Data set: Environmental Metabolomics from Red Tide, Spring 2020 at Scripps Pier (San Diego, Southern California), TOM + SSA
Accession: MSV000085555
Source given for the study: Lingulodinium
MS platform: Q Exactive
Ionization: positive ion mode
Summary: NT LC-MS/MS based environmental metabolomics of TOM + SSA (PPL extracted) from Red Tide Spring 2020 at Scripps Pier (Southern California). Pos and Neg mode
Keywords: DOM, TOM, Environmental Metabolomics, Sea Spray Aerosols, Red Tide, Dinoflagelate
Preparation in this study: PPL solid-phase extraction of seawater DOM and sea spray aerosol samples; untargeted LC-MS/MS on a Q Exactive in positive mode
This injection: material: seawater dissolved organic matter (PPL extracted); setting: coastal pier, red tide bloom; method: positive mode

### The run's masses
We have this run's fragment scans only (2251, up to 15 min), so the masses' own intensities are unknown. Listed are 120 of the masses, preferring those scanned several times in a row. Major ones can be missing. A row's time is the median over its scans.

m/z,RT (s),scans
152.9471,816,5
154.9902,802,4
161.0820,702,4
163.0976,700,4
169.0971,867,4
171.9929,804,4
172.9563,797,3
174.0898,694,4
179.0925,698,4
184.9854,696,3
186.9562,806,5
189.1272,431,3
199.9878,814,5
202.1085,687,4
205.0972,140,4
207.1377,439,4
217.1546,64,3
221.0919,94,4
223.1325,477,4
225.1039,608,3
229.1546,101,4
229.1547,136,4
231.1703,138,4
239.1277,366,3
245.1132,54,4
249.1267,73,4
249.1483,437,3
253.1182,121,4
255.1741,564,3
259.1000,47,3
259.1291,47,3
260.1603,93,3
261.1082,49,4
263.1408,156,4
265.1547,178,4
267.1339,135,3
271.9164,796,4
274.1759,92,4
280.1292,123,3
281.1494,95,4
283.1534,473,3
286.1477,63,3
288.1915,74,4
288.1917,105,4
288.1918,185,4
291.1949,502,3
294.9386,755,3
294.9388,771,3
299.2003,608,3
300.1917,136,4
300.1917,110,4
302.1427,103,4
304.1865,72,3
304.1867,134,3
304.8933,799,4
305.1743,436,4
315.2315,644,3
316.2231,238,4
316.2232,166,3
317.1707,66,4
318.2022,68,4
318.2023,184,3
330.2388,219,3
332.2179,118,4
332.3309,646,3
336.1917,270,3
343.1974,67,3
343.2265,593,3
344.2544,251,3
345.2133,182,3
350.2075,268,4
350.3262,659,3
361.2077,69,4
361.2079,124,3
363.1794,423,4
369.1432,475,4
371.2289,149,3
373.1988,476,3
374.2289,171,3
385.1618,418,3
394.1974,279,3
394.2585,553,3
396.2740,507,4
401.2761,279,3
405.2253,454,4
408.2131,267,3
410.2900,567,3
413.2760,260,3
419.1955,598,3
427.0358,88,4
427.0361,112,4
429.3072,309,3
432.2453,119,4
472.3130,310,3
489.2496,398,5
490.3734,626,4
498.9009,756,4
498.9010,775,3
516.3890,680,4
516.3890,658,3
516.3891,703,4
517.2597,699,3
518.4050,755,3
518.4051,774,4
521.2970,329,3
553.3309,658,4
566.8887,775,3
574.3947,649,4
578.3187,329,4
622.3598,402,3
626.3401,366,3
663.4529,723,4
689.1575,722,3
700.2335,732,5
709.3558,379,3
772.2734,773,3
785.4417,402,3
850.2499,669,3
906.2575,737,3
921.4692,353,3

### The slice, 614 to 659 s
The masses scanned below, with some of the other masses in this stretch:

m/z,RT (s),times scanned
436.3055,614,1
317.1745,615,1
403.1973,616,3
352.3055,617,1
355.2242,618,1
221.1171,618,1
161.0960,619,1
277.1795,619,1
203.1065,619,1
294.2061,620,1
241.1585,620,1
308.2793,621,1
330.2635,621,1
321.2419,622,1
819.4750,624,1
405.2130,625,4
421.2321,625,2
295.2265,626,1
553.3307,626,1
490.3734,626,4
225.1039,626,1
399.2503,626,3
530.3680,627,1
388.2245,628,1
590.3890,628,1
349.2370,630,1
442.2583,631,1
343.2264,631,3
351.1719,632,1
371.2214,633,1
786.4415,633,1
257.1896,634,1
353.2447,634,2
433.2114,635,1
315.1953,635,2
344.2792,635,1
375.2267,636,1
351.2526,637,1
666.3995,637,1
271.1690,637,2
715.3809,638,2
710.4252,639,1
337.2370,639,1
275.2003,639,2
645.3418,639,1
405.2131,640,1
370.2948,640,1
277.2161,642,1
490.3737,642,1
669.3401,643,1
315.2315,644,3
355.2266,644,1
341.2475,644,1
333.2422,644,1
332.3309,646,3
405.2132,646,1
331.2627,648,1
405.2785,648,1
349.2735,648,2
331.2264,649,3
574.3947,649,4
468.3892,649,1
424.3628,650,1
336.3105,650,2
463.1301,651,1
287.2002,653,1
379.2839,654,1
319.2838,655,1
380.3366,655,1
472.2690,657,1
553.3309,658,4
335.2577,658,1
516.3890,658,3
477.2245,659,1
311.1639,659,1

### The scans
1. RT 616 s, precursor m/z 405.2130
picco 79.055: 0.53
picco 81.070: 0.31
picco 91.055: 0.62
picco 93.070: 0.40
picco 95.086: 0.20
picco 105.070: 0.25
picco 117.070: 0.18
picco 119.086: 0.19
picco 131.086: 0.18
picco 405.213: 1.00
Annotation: Tentative composition C20H29N4O5+. The call may need more than this one scan. (p = 0.58).
Annotated peaks:
- m/z 79.055 C6H7+
- m/z 81.070 C6H9+
- m/z 91.055 C7H7+
- m/z 93.070 C7H9+
- m/z 95.086 C7H11+
- m/z 105.070 C8H9+
- m/z 117.070 C9H9+
- m/z 119.086 C9H11+
- m/z 131.086 C10H11+
- m/z 405.213 C20H29N4O5+ precursor

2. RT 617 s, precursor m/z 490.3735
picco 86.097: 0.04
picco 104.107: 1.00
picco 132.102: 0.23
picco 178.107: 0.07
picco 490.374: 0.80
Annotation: Likely LDGCC 16:0, CCCCCCCCCCCCCCCC(=O)OCC(O)COC(OCC[N+](C)(C)C)C(=O)[O-] or a close isomer (C26H51NO7, [M+H]+). (p = 0.84).
Annotated peaks:
- m/z 86.097 C5H12N+
- m/z 104.107 C5H14NO+
- m/z 132.102 C6H14NO2+
- m/z 178.107 C7H16NO4+
- m/z 490.374 C26H52NO7+ precursor

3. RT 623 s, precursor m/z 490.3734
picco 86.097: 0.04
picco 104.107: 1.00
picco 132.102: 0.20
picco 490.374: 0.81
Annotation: Likely LDGCC 16:0, CCCCCCCCCCCCCCCC(=O)OCC(O)COC(OCC[N+](C)(C)C)C(=O)[O-] or a close isomer (C26H51NO7, [M+H]+). (p = 0.84).
Annotated peaks:
- m/z 104.107 C5H14NO+
- m/z 132.102 C6H14NO2+
- m/z 490.374 C26H52NO7+ precursor

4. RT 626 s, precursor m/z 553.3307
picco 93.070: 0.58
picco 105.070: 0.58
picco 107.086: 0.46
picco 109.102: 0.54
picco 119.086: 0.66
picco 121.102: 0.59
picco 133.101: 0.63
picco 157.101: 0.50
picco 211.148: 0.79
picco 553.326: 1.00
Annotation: Formula candidates: C37H45O4+ 0.70. If right, neutral C37H44O4, [M+H]+. If C37H45O4+: assigned ions: 211.148 C16H19+, 157.101 C12H13+, 133.101 C10H13+, 121.102 C9H13+, 119.086 C9H11+, 109.102 C8H13+, 107.086 C8H11+, 105.070 C8H9+, 93.070 C7H9+.

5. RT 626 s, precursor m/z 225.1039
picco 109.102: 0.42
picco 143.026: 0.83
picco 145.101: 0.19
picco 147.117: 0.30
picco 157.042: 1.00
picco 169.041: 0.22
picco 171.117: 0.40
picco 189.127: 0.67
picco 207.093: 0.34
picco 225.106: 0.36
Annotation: C13H18ClO+; most likely C13H17ClO as [M+H]+. No structure assigned. (p = 0.77).
Annotated peaks:
- m/z 109.102 C8H13+ (C5H5ClO lost)
- m/z 143.026 C7H8ClO+ (C6H10 lost)
- m/z 145.101 C11H13+ (C2H5ClO lost)
- m/z 147.117 C11H15+ (C2H3ClO lost)
- m/z 157.042 C8H10ClO+ (C5H8 lost)
- m/z 169.041 C9H10ClO+ (C4H8 lost)
- m/z 171.117 C13H15+
- m/z 189.127 C13H17O+ (HCl lost)
- m/z 207.093 C13H16Cl+ (H2O lost)
- m/z 225.106 C13H18ClO+ precursor

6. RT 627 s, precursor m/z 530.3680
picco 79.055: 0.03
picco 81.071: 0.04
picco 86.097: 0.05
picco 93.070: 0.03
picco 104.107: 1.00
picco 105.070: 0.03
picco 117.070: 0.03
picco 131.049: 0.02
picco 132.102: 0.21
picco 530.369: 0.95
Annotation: Fragments with one fitting formula: 132.102 C6H14NO2+, 104.107 C5H14NO+. Formula candidates: C28H52NO8+ 0.75.

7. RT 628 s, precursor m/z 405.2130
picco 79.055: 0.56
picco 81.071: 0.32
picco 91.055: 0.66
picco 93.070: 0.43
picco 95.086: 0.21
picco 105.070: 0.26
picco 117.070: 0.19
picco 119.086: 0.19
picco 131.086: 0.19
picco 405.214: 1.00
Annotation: Fragments with one fitting formula: 131.086 C10H11+, 119.086 C9H11+, 117.070 C9H9+, 105.070 C8H9+, 95.086 C7H11+, 93.070 C7H9+, 91.055 C7H7+, 81.071 C6H9+, 79.055 C6H7+. Formula candidates: C20H29N4O5+ 0.34; C19H33O9+ 0.10.

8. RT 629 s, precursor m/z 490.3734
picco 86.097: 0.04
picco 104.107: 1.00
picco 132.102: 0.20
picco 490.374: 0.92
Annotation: Likely LDGCC 16:0, CCCCCCCCCCCCCCCC(=O)OCC(O)COC(OCC[N+](C)(C)C)C(=O)[O-] or a close isomer (C26H51NO7, [M+H]+). (p = 0.84).
Annotated peaks:
- m/z 104.107 C5H14NO+
- m/z 132.102 C6H14NO2+
- m/z 490.374 C26H52NO7+ precursor

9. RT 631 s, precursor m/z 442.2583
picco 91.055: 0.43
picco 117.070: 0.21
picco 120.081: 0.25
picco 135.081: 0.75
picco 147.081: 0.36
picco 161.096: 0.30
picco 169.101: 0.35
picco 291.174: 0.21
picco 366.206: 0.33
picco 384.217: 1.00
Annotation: Tentative composition C26H36NO5+. (p = 0.82).
Annotated peaks:
- m/z 91.055 C7H7+
- m/z 117.070 C9H9+
- m/z 135.081 C9H11O+
- m/z 147.081 C10H11O+
- m/z 161.096 C11H13O+
- m/z 169.101 C13H13+
- m/z 291.174 C21H23O+ (C5H13NO4 lost)
- m/z 366.206 C23H28NO3+ (C3H8O2 lost)
- m/z 384.217 C23H30NO4+ (C3H6O lost)

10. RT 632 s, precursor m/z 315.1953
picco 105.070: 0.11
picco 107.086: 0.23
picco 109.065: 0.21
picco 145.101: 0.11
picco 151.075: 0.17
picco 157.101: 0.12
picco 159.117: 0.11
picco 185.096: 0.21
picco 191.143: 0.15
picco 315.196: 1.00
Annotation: Ion formula C20H27O3+; adduct and structure open. (p = 1.00).
Chance of each structure for C20H26O3 [M+H]+:
- 0.25 4-Oxoretinoic acid, CC(C=CC1=C(C)C(=O)CCC1(C)C)=CC=CC(C)=CC(=O)O
- 0.75 something else
Annotated peaks:
- m/z 105.070 C8H9+
- m/z 107.086 C8H11+
- m/z 109.065 C7H9O+
- m/z 145.101 C11H13+ (C9H14O3 lost)
- m/z 151.075 C9H11O2+ (C11H16O lost)
- m/z 157.101 C12H13+ (C8H14O3 lost)
- m/z 159.117 C12H15+ (C8H12O3 lost)
- m/z 185.096 C13H13O+ (C7H14O2 lost)
- m/z 191.143 C13H19O+ (C7H8O2 lost)
- m/z 315.196 C20H27O3+ precursor

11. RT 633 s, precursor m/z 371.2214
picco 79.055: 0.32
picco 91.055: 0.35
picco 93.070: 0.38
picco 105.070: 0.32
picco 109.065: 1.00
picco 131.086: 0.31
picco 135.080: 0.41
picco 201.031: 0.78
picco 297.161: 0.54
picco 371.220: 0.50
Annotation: C23H31O4+; most likely C23H30O4 as [M+H]+. No structure assigned. (p = 0.76).
Annotated peaks:
- m/z 79.055 C6H7+
- m/z 91.055 C7H7+
- m/z 93.070 C7H9+
- m/z 105.070 C8H9+
- m/z 109.065 C7H9O+
- m/z 131.086 C10H11+
- m/z 135.080 C9H11O+
- m/z 371.220 C23H31O4+ precursor

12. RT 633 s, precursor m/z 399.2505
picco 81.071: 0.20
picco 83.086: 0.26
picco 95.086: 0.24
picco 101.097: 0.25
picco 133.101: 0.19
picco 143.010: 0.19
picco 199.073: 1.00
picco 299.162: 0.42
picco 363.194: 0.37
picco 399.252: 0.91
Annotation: Tentative composition C23H36NaO4+. (p = 0.79).
Annotated peaks:
- m/z 81.071 C6H9+
- m/z 83.086 C6H11+
- m/z 95.086 C7H11+
- m/z 101.097 C6H13O+
- m/z 133.101 C10H13+
- m/z 143.010 C7H4NaO2+
- m/z 199.073 C11H12NaO2+
- m/z 299.162 C17H24NaO3+ (C6H12O lost)
- m/z 399.252 C23H36NaO4+ precursor

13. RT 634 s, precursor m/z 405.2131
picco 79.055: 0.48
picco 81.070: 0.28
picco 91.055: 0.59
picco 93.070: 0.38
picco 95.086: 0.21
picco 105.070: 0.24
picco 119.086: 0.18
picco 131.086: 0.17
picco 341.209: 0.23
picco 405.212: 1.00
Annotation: Fragments with one fitting formula: 131.086 C10H11+, 119.086 C9H11+, 105.070 C8H9+, 95.086 C7H11+, 93.070 C7H9+, 91.055 C7H7+, 81.070 C6H9+, 79.055 C6H7+. Formula candidates: C20H29N4O5+ 0.34; C26H27F2N2+ 0.26; C19H33O9+ 0.14.

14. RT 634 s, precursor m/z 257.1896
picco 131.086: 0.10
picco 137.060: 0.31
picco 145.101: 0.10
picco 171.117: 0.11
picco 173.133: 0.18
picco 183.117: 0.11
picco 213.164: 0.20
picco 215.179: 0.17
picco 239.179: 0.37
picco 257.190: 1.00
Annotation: Ion formula C18H25O+; adduct and structure open. (p = 1.00).
Annotated peaks:
- m/z 131.086 C10H11+ (C8H14O lost)
- m/z 145.101 C11H13+ (C7H12O lost)
- m/z 171.117 C13H15+ (C5H10O lost)
- m/z 173.133 C13H17+ (C5H8O lost)
- m/z 183.117 C14H15+ (C4H10O lost)
- m/z 213.164 C16H21+ (C2H4O lost)
- m/z 215.179 C16H23+ (C2H2O lost)
- m/z 239.179 C18H23+ (H2O lost)
- m/z 257.190 C18H25O+ precursor

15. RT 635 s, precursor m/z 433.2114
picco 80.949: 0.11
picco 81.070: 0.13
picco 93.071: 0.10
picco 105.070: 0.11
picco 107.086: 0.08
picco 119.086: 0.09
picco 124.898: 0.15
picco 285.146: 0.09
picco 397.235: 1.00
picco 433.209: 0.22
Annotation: C23H35ClNaO4+; most likely C23H35ClO4 as [M+Na]+. No structure assigned. (p = 0.75).
Annotated peaks:
- m/z 81.070 C6H9+
- m/z 93.071 C7H9+
- m/z 105.070 C8H9+
- m/z 107.086 C8H11+
- m/z 119.086 C9H11+
- m/z 285.146 C16H22NaO3+ (C7H13ClO lost)
- m/z 397.235 C23H34NaO4+ (HCl lost)
- m/z 433.209 C23H35ClNaO4+ precursor

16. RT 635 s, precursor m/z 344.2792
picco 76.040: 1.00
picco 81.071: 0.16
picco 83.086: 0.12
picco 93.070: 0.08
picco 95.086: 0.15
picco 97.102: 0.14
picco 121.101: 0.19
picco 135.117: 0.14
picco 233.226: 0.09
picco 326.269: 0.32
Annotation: Ion formula C19H38NO4+; adduct and structure open. (p = 1.00). Likely class: Carboxylic acids and derivatives.
Annotated peaks:
- m/z 76.040 C2H6NO2+
- m/z 81.071 C6H9+
- m/z 83.086 C6H11+
- m/z 93.070 C7H9+
- m/z 95.086 C7H11+
- m/z 97.102 C7H13+
- m/z 121.101 C9H13+
- m/z 135.117 C10H15+
- m/z 233.226 C17H29+
- m/z 326.269 C19H36NO3+ (H2O lost)

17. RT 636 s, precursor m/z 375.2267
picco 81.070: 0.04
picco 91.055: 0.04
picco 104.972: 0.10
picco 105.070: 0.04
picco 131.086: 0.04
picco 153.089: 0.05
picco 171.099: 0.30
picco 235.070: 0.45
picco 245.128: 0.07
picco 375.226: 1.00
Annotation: Fragments with one fitting formula: 131.086 C10H11+, 105.070 C8H9+, 91.055 C7H7+, 81.070 C6H9+. Formula candidates: C17H37NaO5P+ 0.10.

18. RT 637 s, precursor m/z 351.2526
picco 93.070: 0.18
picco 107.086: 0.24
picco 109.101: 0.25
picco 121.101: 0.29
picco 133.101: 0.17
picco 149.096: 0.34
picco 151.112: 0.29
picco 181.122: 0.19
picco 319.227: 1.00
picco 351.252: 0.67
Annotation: Ion formula C21H35O4+; adduct and structure open. (p = 1.00).
Annotated peaks:
- m/z 93.070 C7H9+
- m/z 107.086 C8H11+
- m/z 109.101 C8H13+
- m/z 121.101 C9H13+
- m/z 133.101 C10H13+
- m/z 149.096 C10H13O+
- m/z 151.112 C10H15O+
- m/z 181.122 C11H17O2+ (C10H18O2 lost)
- m/z 319.227 C20H31O3+ (CH4O lost)
- m/z 351.252 C21H35O4+ precursor

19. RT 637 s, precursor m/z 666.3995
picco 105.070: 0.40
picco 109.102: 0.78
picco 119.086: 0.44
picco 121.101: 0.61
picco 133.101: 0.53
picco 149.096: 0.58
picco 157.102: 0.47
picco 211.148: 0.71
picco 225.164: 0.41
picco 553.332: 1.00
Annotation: Formula candidates: C39H56NO8+ 0.56. If C39H56NO8+: assigned ions: 553.332 C37H45O4+, 225.164 C17H21+, 211.148 C16H19+, 157.102 C12H13+, 149.096 C10H13O+, 133.101 C10H13+, 121.101 C9H13+, 119.086 C9H11+, 109.102 C8H13+, 105.070 C8H9+.

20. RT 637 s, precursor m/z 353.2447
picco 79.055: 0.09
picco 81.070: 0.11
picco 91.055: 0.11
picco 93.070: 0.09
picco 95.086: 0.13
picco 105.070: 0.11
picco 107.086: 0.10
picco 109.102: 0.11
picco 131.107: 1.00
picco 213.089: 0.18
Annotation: Fragments with one fitting formula: 131.107 C7H15O2+, 109.102 C8H13+, 107.086 C8H11+, 105.070 C8H9+, 95.086 C7H11+, 93.070 C7H9+, 91.055 C7H7+, 81.070 C6H9+, 79.055 C6H7+. Formula candidates: C17H38O5P+ 0.18.

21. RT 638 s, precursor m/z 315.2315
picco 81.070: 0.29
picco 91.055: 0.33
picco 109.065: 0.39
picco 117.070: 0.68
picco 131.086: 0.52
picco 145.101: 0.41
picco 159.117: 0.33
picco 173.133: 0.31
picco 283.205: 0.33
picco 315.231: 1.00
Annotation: A weak lead: FA 20:5;O methyl ester, C21H32O3, [M+H-H2O]+. (p = 0.84).
Annotated peaks:
- m/z 81.070 C6H9+
- m/z 91.055 C7H7+
- m/z 109.065 C7H9O+
- m/z 117.070 C9H9+ (C12H22O2 lost)
- m/z 131.086 C10H11+ (C11H20O2 lost)
- m/z 145.101 C11H13+ (C10H18O2 lost)
- m/z 159.117 C12H15+ (C9H16O2 lost)
- m/z 173.133 C13H17+ (C8H14O2 lost)
- m/z 283.205 C20H27O+ (CH4O lost)
- m/z 315.231 C21H31O2+ precursor

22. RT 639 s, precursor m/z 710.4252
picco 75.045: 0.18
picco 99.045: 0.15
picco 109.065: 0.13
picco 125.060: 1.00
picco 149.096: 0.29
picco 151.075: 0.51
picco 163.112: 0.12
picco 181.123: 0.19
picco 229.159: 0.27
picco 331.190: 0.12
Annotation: Formula candidates: C41H60NO9+ 0.54. If right, neutral C41H59NO9, [M+H]+. If C41H60NO9+: assigned product ions: 331.190 C20H27O4+, 229.159 C16H21O+, 181.123 C11H17O2+, 163.112 C11H15O+, 151.075 C9H11O2+, 149.096 C10H13O+, 125.060 C7H9O2+, 109.065 C7H9O+, 99.045 C5H7O2+, 75.045 C3H7O2+.

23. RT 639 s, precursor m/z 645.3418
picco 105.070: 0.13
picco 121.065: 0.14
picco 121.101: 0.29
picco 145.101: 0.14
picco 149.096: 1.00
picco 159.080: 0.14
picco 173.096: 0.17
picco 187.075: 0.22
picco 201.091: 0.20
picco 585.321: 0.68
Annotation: Mass differences fit C2H4O2 to 585.321. Formula candidates: C39H49O8+ 0.54. If right, neutral C39H48O8, [M+H]+. If C39H49O8+: assigned product ions: 585.321 C37H45O6+, 201.091 C13H13O2+, 187.075 C12H11O2+, 173.096 C12H13O+, 159.080 C11H11O+, 149.096 C10H13O+, 145.101 C11H13+, 121.101 C9H13+, 121.065 C8H9O+, 105.070 C8H9+.

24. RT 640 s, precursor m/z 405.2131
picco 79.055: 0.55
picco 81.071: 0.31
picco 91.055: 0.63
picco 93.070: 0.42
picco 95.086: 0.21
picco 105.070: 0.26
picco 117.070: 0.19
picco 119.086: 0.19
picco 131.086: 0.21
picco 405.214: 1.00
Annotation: Fragments with one fitting formula: 131.086 C10H11+, 119.086 C9H11+, 117.070 C9H9+, 105.070 C8H9+, 95.086 C7H11+, 93.070 C7H9+, 91.055 C7H7+, 81.071 C6H9+, 79.055 C6H7+. Formula candidates: C20H29N4O5+ 0.34; C19H33O9+ 0.11.

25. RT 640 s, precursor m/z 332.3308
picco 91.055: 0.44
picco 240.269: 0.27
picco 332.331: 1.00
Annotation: [M]+ of C23H42N: Benzyl-dimethyl-tetradecylammonium, CCCCCCCCCCCCCC[N+](C)(C)Cc1ccccc1, or an isomer much like it. (p = 0.98). Likely class: Benzene and substituted derivatives.
Chance of each structure for C23H42N [M]+:
- 0.49 Benzyl-dimethyl-tetradecylammonium, CCCCCCCCCCCCCC[N+](C)(C)Cc1ccccc1
- 0.51 something else
Annotated peaks:
- m/z 91.055 C7H7+
- m/z 240.269 C16H34N+ (C7H8 lost)
- m/z 332.331 C23H42N+ precursor

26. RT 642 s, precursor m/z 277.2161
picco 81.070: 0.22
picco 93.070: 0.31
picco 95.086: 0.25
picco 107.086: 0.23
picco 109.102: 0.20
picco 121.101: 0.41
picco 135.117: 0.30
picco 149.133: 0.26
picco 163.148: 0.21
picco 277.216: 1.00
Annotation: Ion formula C18H29O2+; adduct and structure open. (p = 1.00).
Annotated peaks:
- m/z 81.070 C6H9+ (C12H20O2 lost)
- m/z 93.070 C7H9+ (C11H20O2 lost)
- m/z 95.086 C7H11+ (C11H18O2 lost)
- m/z 107.086 C8H11+ (C10H18O2 lost)
- m/z 109.102 C8H13+ (C10H16O2 lost)
- m/z 121.101 C9H13+ (C9H16O2 lost)
- m/z 135.117 C10H15+ (C8H14O2 lost)
- m/z 149.133 C11H17+ (C7H12O2 lost)
- m/z 163.148 C12H19+ (C6H10O2 lost)
- m/z 277.216 C18H29O2+ precursor

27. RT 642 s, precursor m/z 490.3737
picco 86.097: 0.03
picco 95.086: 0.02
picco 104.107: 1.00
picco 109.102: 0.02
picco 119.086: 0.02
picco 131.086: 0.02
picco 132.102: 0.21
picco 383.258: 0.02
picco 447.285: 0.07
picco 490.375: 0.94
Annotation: Likely LDGCC 16:0, CCCCCCCCCCCCCCCC(=O)OCC(O)COC(OCC[N+](C)(C)C)C(=O)[O-] or a close isomer (C26H51NO7, [M+H]+). (p = 0.81).
Annotated peaks:
- m/z 104.107 C5H14NO+
- m/z 132.102 C6H14NO2+
- m/z 490.375 C26H52NO7+ precursor

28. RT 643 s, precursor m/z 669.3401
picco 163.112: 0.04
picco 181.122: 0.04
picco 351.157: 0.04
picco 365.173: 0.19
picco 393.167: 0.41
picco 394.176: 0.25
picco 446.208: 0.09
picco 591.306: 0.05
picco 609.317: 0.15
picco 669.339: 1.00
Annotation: Formula candidates: C40H44F3N4O2+ 0.86; C39H50NaO8+ 0.08. If right, neutral C40H43F3N4O2, [M+H]+. If C40H44F3N4O2+: peaks explained: 446.208 C29H27F3N+, 394.176 C20H23F3N3O2+, 393.167 C25H23F2O2+, 181.122 C11H17O2+, 163.112 C11H15O+.

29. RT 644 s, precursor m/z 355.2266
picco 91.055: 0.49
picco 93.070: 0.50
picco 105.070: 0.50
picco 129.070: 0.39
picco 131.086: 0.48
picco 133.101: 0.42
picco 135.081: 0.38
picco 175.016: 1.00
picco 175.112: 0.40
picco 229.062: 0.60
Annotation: Ion formula C23H31O3+; adduct and structure open. (p = 1.00).
Annotated peaks:
- m/z 91.055 C7H7+
- m/z 93.070 C7H9+
- m/z 105.070 C8H9+
- m/z 129.070 C10H9+
- m/z 131.086 C10H11+
- m/z 133.101 C10H13+
- m/z 135.081 C9H11O+
- m/z 175.112 C12H15O+ (C11H16O2 lost)

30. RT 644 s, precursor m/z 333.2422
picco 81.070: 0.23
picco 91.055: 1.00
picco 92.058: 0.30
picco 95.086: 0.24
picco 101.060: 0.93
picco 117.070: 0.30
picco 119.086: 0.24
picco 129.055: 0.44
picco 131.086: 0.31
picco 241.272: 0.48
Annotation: Appears at about the same time as scan 21, and the two masses fit one molecule, C21H32O3, as [M+H-H2O]+ there and [M+H]+ here. So this ion is probably C21H33O3+.
Annotated peaks:
- m/z 81.070 C6H9+
- m/z 91.055 C7H7+
- m/z 95.086 C7H11+
- m/z 101.060 C5H9O2+
- m/z 117.070 C9H9+
- m/z 119.086 C9H11+
- m/z 129.055 C6H9O3+
- m/z 131.086 C10H11+

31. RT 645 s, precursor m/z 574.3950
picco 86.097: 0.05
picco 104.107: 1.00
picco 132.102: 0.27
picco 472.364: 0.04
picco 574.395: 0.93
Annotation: Tentative composition C30H56NO9+. A better scan would help confirm this. (p = 0.63).
Annotated peaks:
- m/z 472.364 C26H50NO6+ (C4H6O3 lost)
- m/z 574.395 C30H56NO9+ precursor

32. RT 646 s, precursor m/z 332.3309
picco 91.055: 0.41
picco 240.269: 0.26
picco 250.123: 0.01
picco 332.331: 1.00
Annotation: Tentatively Benzyl-dimethyl-tetradecylammonium, CCCCCCCCCCCCCC[N+](C)(C)Cc1ccccc1 or a related isomer (C23H42N, [M]+). (p = 0.60). Likely class: Benzene and substituted derivatives.
Annotated peaks:
- m/z 91.055 C7H7+
- m/z 240.269 C16H34N+ (C7H8 lost)
- m/z 332.331 C23H42N+ precursor

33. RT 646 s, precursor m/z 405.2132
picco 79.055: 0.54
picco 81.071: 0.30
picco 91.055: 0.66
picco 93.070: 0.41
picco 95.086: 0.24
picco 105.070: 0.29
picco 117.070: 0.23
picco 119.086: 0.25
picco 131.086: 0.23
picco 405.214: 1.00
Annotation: Fragments with one fitting formula: 131.086 C10H11+, 119.086 C9H11+, 117.070 C9H9+, 105.070 C8H9+, 95.086 C7H11+, 93.070 C7H9+, 91.055 C7H7+, 81.071 C6H9+, 79.055 C6H7+. Formula candidates: C20H29N4O5+ 0.34.

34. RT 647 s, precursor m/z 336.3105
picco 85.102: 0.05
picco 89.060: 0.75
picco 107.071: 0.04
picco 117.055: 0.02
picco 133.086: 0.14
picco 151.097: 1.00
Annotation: Likely Triethylene Glycol Monododecyl Ether, CCCCCCCCCCCCOCCOCCOCCO or a close isomer (C18H38O4, [M+NH4]+). (p = 0.71).
Annotated peaks:
- m/z 85.102 C6H13+
- m/z 151.097 C6H15O4+ (C12H27N lost)

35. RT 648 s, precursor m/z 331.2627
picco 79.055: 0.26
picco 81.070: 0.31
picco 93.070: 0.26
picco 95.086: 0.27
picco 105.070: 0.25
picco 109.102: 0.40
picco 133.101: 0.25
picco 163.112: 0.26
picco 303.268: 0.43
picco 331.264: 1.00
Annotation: Ion formula C22H35O2+; adduct and structure open. (p = 1.00).
Annotated peaks:
- m/z 79.055 C6H7+
- m/z 81.070 C6H9+
- m/z 93.070 C7H9+
- m/z 95.086 C7H11+
- m/z 105.070 C8H9+
- m/z 109.102 C8H13+
- m/z 133.101 C10H13+ (C12H22O2 lost)
- m/z 163.112 C11H15O+ (C11H20O lost)
- m/z 303.268 C21H35O+ (CO lost)
- m/z 331.264 C22H35O2+ precursor

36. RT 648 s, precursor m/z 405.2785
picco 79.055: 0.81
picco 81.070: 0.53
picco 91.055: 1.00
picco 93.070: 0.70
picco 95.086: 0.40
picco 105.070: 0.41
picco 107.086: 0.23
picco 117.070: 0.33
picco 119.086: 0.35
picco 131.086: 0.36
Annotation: Formula candidates: C28H37O2+ 0.89. If C28H37O2+: peaks explained: 131.086 C10H11+, 119.086 C9H11+, 117.070 C9H9+, 107.086 C8H11+, 105.070 C8H9+, 95.086 C7H11+, 93.070 C7H9+, 91.055 C7H7+, 81.070 C6H9+, 79.055 C6H7+.

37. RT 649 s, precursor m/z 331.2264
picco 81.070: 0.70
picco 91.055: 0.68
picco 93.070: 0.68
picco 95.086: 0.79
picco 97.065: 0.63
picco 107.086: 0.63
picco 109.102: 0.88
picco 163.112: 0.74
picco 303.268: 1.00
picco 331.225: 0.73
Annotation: Ion formula C21H31O3+; adduct and structure open. (p = 0.97).
Annotated peaks:
- m/z 81.070 C6H9+
- m/z 91.055 C7H7+
- m/z 93.070 C7H9+
- m/z 95.086 C7H11+
- m/z 97.065 C6H9O+
- m/z 107.086 C8H11+
- m/z 109.102 C8H13+
- m/z 163.112 C11H15O+ (C10H16O2 lost)
- m/z 331.225 C21H31O3+ precursor

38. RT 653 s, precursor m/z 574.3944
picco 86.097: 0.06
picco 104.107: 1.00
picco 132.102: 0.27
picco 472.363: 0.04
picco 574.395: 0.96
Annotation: Ion formula C30H56NO9+; adduct and structure open. A better scan would help confirm this. (p = 0.97)

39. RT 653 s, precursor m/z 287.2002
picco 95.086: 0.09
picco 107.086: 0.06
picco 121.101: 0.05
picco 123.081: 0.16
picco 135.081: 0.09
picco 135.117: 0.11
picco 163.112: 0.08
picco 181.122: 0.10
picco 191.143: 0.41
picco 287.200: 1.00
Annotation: Ion formula C19H27O2+; adduct and structure open. (p = 1.00).
Annotated peaks:
- m/z 95.086 C7H11+ (C12H16O2 lost)
- m/z 107.086 C8H11+ (C11H16O2 lost)
- m/z 121.101 C9H13+ (C10H14O2 lost)
- m/z 123.081 C8H11O+ (C11H16O lost)
- m/z 135.081 C9H11O+ (C10H16O lost)
- m/z 135.117 C10H15+ (C9H12O2 lost)
- m/z 163.112 C11H15O+ (C8H12O lost)
- m/z 181.122 C11H17O2+ (C8H10 lost)
- m/z 191.143 C13H19O+ (C6H8O lost)
- m/z 287.200 C19H27O2+ precursor

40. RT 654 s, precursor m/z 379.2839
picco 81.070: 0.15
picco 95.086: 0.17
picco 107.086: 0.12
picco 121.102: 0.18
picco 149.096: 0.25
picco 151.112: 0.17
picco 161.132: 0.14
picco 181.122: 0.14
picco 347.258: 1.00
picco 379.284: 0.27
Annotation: Ion formula C23H39O4+; adduct and structure open. (p = 0.99).
Annotated peaks:
- m/z 81.070 C6H9+
- m/z 95.086 C7H11+
- m/z 107.086 C8H11+
- m/z 121.102 C9H13+
- m/z 149.096 C10H13O+
- m/z 151.112 C10H15O+
- m/z 161.132 C12H17+
- m/z 181.122 C11H17O2+ (C12H22O2 lost)
- m/z 347.258 C22H35O3+ (CH4O lost)
- m/z 379.284 C23H39O4+ precursor

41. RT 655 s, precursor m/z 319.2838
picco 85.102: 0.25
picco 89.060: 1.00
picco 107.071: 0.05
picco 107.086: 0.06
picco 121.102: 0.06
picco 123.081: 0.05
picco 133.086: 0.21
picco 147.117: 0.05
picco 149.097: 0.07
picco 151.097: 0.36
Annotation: Appears at about the same time as scan 34, and the two masses fit one molecule, C18H38O4, as [M+NH4]+ there and [M+H]+ here. Likely Triethylene Glycol Monododecyl Ether, CCCCCCCCCCCCOCCOCCOCCO or a close isomer (C18H38O4, [M+H]+). (p = 0.76). Likely class: Organooxygen compounds.
Annotated peaks:
- m/z 85.102 C6H13+
- m/z 107.071 C4H11O3+
- m/z 107.086 C8H11+
- m/z 121.102 C9H13+
- m/z 123.081 C8H11O+
- m/z 147.117 C11H15+
- m/z 151.097 C6H15O4+ (C12H24 lost)

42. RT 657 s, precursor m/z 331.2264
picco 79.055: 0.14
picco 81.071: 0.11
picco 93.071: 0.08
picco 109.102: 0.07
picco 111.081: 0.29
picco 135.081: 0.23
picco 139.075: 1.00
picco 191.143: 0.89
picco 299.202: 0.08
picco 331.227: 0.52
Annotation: Ion formula C21H31O3+; adduct and structure open. (p = 1.00).
Annotated peaks:
- m/z 79.055 C6H7+
- m/z 81.071 C6H9+
- m/z 93.071 C7H9+
- m/z 109.102 C8H13+
- m/z 111.081 C7H11O+
- m/z 135.081 C9H11O+ (C12H20O2 lost)
- m/z 139.075 C8H11O2+ (C13H20O lost)
- m/z 191.143 C13H19O+ (C8H12O2 lost)
- m/z 299.202 C20H27O2+ (CH4O lost)
- m/z 331.227 C21H31O3+ precursor

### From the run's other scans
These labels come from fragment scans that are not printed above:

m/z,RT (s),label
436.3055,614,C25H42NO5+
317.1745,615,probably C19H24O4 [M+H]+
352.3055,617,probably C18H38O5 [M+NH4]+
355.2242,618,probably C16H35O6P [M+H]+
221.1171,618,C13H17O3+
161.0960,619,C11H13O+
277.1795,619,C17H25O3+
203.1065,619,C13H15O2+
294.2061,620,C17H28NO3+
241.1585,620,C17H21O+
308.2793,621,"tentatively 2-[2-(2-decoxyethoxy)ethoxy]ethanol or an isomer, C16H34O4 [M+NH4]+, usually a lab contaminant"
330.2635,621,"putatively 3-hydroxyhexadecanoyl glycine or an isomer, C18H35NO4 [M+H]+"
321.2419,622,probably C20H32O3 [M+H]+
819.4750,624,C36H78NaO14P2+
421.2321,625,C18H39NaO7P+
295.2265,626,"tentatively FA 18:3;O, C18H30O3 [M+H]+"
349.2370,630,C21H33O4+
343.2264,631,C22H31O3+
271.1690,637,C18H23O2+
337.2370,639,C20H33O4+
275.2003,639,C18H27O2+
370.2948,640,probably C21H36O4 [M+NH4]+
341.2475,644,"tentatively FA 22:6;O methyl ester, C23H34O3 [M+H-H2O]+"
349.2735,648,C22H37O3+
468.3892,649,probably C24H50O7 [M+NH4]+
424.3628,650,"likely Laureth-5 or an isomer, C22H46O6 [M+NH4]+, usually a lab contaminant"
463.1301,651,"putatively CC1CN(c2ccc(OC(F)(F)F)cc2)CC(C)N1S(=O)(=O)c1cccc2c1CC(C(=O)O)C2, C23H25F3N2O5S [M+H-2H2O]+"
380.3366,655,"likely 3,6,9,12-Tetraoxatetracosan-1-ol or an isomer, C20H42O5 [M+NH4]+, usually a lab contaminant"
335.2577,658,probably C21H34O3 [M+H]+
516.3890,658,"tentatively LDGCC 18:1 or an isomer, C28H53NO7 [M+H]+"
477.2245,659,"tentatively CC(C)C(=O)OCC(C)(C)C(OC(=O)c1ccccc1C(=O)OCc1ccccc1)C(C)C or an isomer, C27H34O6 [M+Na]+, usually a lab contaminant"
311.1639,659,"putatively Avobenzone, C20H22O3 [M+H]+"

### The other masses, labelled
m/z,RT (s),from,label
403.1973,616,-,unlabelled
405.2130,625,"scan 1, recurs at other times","tentatively C20H29N4O5+ (perhaps background, or a peak's tail)"
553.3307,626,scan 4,unlabelled
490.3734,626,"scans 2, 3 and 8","likely LDGCC 16:0 or an isomer, C26H51NO7 [M+H]+"
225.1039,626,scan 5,probably C13H17ClO [M+H]+
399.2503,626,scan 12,tentatively C23H36NaO4+
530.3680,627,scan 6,unlabelled
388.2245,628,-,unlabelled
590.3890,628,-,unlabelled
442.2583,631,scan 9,tentatively C26H36NO5+
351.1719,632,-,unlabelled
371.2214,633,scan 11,probably C23H30O4 [M+H]+
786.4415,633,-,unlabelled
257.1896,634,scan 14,C18H25O+
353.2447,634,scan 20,unlabelled
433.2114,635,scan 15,probably C23H35ClO4 [M+Na]+
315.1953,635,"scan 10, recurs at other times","C20H27O3+ (perhaps background, or a peak's tail)"
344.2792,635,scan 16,C19H38NO4+
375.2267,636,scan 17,unlabelled
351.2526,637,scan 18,C21H35O4+
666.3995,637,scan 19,unlabelled
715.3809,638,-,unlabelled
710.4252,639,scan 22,unlabelled
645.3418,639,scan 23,unlabelled
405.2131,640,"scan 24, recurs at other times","unlabelled (perhaps background, or a peak's tail)"
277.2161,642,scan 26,C18H29O2+
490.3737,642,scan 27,"likely LDGCC 16:0 or an isomer, C26H51NO7 [M+H]+"
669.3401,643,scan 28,unlabelled
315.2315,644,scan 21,"tentatively FA 20:5;O methyl ester, C21H32O3 [M+H-H2O]+"
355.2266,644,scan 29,C23H31O3+
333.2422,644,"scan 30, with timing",probably [M+H]+ of the molecule that gives 315.2315 (tentatively FA 20:5;O methyl ester)
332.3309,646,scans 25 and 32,"Benzyl-dimethyl-tetradecylammonium or an isomer, C23H42N [M]+, usually a lab contaminant"
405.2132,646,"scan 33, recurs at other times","unlabelled (perhaps background, or a peak's tail)"
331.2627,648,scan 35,C22H35O2+
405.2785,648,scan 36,unlabelled
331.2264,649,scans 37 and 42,C21H31O3+
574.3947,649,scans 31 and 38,tentatively C30H56NO9+
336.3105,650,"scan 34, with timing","probably [M+NH4]+ of the molecule that gives 319.2838 (likely Triethylene Glycol Monododecyl Ether or an isomer), usually a lab contaminant"
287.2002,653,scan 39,C19H27O2+
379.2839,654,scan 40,C23H39O4+
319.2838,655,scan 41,"likely Triethylene Glycol Monododecyl Ether or an isomer, C18H38O4 [M+H]+, usually a lab contaminant"
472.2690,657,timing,"probably [M+NH4]+ of the molecule that gives 477.2245 (C27H34O6), usually a lab contaminant"
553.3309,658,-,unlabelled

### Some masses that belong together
- At 644 s, 2 masses probably come from one molecule, tentatively FA 20:5;O methyl ester (C21H32O3): 315.2315 [M+H-H2O]+ and 333.2422 [M+H]+.
- At 655 s, 2 masses probably come from one molecule, likely Triethylene Glycol Monododecyl Ether or an isomer (C18H38O4), usually a lab contaminant: 319.2838 [M+H]+ and 336.3105 [M+NH4]+.
- At 659 s, 2 masses probably come from one molecule, tentatively CC(C)C(=O)OCC(C)(C)C(OC(=O)c1ccccc1C(=O)OCc1ccccc1)C(C)C or an isomer (C27H34O6), usually a lab contaminant: 477.2245 [M+Na]+ and 472.2690 [M+NH4]+.